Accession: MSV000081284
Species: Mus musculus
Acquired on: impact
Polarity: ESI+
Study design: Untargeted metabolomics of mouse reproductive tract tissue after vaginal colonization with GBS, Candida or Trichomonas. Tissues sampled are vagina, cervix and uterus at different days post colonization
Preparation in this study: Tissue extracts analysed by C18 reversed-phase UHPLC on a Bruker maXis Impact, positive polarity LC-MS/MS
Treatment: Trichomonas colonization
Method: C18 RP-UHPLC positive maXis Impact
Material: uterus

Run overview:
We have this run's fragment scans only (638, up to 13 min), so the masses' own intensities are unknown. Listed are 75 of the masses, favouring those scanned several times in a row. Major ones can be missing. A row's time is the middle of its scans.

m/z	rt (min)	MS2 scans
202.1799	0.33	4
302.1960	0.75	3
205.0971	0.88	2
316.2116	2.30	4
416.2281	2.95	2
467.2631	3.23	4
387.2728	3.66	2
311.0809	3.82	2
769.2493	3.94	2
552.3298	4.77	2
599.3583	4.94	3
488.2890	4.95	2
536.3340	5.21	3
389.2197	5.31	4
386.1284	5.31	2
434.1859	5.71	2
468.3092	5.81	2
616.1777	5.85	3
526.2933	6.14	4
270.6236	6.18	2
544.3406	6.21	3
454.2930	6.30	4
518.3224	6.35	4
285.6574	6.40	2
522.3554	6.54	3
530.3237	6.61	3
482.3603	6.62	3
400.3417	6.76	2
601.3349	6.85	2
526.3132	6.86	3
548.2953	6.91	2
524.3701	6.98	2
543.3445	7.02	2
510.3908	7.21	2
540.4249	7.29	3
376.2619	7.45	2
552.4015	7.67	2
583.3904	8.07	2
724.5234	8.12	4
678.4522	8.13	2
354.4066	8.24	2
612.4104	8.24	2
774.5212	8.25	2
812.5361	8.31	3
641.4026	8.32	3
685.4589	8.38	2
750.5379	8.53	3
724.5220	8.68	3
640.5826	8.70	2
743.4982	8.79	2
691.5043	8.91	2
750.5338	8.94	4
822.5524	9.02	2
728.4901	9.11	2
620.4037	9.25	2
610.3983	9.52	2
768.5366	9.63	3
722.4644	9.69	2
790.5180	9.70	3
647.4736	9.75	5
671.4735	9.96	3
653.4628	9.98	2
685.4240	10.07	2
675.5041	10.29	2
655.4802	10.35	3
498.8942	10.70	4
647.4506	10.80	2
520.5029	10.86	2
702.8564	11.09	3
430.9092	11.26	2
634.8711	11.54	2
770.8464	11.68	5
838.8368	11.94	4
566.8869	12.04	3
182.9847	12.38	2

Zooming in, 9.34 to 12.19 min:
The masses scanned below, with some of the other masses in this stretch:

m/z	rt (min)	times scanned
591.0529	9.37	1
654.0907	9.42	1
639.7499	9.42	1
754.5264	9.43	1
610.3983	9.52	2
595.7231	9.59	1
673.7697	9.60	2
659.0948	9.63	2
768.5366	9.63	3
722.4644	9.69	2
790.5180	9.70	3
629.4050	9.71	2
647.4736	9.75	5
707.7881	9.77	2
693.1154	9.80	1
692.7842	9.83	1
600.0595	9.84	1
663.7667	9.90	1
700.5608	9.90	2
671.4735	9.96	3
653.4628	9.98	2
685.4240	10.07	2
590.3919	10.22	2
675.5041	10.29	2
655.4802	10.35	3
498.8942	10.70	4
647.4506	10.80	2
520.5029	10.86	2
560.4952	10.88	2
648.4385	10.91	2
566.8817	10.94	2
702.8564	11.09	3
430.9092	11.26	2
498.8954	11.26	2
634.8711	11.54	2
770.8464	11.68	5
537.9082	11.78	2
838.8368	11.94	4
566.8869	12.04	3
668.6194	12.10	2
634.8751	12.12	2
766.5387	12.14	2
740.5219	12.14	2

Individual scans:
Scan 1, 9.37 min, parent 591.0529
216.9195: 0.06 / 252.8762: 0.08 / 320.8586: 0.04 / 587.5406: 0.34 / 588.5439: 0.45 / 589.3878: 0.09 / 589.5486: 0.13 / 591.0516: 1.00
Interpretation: Reads as inorganic or metal-containing ion.

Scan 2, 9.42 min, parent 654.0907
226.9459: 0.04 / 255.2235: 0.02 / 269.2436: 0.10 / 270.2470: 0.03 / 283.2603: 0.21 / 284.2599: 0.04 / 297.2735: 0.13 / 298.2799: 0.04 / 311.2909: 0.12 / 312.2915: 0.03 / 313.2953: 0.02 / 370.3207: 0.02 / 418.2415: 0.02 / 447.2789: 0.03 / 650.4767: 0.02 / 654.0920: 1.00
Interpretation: Reads as inorganic or metal-containing ion. This scan alone may not settle the call.

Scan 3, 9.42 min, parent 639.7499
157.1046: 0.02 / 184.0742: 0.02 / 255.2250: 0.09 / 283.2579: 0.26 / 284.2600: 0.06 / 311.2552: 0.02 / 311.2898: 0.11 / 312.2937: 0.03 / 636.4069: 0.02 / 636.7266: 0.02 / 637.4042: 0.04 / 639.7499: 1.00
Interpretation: Reads as inorganic or metal-containing ion. This scan alone may not settle the call.

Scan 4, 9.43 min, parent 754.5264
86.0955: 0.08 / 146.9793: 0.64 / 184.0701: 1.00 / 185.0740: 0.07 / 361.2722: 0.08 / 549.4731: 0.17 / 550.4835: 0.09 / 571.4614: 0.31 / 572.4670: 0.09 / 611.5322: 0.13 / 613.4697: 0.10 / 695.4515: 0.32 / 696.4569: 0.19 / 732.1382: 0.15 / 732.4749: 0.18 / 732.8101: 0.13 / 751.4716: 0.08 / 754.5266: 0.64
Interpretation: Losses from the precursor: C3H9N to 695.4515. Fragments with one fitting formula: 86.0955 C5H12N+.

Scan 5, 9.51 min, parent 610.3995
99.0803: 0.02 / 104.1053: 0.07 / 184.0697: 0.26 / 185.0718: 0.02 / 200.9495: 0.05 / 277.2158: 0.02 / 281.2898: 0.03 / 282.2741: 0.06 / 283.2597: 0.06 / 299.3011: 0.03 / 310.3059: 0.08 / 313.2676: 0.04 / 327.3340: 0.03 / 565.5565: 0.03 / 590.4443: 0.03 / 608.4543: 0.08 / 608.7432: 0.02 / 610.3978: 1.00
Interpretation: Best ion formula, uncertain: C35H58NNaO4P+. This scan alone may not settle the call.

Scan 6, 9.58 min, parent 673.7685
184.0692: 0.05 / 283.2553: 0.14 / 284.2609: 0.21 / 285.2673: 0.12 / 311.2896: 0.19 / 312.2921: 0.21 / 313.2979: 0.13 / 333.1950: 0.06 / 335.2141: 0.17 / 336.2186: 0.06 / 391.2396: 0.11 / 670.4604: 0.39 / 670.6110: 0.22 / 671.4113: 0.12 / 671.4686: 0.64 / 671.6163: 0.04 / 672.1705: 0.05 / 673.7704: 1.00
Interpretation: Reads as inorganic or metal-containing ion. This scan alone may not settle the call.

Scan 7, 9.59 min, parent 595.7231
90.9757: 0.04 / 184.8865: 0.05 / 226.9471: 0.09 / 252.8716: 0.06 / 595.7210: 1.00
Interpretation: Reads as inorganic or metal-containing ion. This scan alone may not settle the call.

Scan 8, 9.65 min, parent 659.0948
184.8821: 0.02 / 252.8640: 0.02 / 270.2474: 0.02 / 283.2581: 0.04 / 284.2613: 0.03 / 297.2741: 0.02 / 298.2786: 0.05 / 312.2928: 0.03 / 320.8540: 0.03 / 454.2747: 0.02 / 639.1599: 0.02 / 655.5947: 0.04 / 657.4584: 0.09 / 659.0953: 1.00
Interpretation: Reads as inorganic or metal-containing ion. This scan alone may not settle the call.

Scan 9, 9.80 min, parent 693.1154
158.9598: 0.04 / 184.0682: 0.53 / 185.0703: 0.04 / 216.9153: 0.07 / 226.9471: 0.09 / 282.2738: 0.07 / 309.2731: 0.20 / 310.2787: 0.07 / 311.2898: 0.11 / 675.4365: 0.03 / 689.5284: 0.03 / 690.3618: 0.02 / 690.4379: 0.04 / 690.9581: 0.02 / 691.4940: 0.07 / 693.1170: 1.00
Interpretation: Reads as inorganic or metal-containing ion. This scan alone may not settle the call.

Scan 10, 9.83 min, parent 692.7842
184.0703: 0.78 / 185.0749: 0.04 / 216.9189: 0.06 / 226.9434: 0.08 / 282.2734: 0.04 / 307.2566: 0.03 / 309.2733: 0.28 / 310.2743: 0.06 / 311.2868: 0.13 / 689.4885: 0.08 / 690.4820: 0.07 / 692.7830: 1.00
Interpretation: Reads as inorganic or metal-containing ion. This scan alone may not settle the call.

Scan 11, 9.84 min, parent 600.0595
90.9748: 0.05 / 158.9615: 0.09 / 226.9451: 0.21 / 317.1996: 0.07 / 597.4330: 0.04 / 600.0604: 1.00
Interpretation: Reads as inorganic or metal-containing ion.

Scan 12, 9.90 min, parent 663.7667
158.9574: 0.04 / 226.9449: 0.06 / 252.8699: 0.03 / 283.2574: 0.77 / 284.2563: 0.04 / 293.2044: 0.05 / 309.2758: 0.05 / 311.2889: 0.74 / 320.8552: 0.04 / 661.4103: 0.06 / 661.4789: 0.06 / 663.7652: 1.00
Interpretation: Reads as inorganic or metal-containing ion. This scan alone may not settle the call.

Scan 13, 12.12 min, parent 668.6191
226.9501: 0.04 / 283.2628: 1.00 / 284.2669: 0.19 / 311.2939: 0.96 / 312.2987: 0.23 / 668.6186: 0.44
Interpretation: Best ion formula, uncertain: C41H82NO5+.
Peak formulas, by exact mass: 283.2628 = C18H35O2+; 311.2939 = C20H39O2+; 668.6186 = C41H82NO5+ (precursor)

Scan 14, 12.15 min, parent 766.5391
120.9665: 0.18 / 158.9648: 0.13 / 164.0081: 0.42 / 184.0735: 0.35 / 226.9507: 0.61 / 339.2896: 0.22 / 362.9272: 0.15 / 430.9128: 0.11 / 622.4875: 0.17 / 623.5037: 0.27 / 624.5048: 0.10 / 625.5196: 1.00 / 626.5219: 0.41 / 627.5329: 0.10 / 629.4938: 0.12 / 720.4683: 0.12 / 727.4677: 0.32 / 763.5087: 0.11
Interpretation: Ion formula C43H77NO8P+; adduct and structure open. Class: Glycerophospholipids.
Peak formulas, by exact mass: 339.2896 = C21H39O3+; 625.5196 = C41H69O4+; 627.5329 = C41H71O4+; 720.4683 = C41H69O8P+•

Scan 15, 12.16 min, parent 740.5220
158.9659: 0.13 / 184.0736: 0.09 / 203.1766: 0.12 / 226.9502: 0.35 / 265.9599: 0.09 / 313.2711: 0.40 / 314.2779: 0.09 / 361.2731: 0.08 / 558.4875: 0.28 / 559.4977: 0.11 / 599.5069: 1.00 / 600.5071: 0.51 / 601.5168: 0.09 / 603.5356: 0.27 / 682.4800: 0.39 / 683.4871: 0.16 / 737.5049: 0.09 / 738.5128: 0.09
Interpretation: Ion formula C41H75NO8P+; adduct and structure open. Class: Glycerophospholipids.
Peak formulas, by exact mass: 361.2731 = C23H37O3+; 558.4875 = C36H64NO3+; 600.5071 = C35H71NO4P+; 601.5168 = C39H69O4+; 603.5356 = C39H71O4+; 682.4800 = C38H69NO7P+ (loss of C3H6O); 683.4871 = C38H70NO7P+•

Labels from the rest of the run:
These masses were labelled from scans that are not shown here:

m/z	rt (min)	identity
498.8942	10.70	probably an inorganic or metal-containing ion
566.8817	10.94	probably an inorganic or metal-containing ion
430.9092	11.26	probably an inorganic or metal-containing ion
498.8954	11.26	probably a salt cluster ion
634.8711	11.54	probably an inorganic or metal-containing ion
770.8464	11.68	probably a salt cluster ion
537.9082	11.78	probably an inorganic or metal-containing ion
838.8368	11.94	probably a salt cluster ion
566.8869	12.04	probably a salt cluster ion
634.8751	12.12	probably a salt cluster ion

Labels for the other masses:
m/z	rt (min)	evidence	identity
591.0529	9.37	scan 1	probably an inorganic or metal-containing ion
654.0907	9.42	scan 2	probably an inorganic or metal-containing ion
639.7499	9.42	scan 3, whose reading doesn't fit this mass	likely an ethoxylated polymer, in a series with steps of C2H4O
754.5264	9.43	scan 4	unknown
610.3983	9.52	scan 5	tentatively C35H58NNaO4P+, in a PEG-type series, so probably a contaminant
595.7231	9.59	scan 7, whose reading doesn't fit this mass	likely an ethoxylated polymer, in a series with steps of C2H4O
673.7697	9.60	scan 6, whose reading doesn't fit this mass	likely an ethoxylated polymer, in a series with steps of C2H4O
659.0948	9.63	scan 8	probably an inorganic or metal-containing ion, in a PEG-type series, so probably a contaminant
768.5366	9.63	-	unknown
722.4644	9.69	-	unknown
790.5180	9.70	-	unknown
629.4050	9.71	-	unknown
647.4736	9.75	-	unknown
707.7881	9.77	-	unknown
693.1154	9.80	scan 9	probably an inorganic or metal-containing ion
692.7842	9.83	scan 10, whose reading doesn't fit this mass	unknown
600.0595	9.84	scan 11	probably an inorganic or metal-containing ion
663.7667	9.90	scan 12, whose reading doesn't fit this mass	likely an ethoxylated polymer, in a series with steps of C2H4O
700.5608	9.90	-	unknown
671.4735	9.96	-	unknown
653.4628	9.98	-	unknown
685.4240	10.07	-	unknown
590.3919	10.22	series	likely an ethoxylated polymer, in a series with steps of C2H4O
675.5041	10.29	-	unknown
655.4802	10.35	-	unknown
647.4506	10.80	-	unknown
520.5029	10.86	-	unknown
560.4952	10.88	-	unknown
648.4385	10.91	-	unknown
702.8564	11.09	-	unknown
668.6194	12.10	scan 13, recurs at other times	tentatively C41H82NO5+ (perhaps background, or a peak's tail)
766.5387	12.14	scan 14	C43H77NO8P+
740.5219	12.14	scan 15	C41H75NO8P+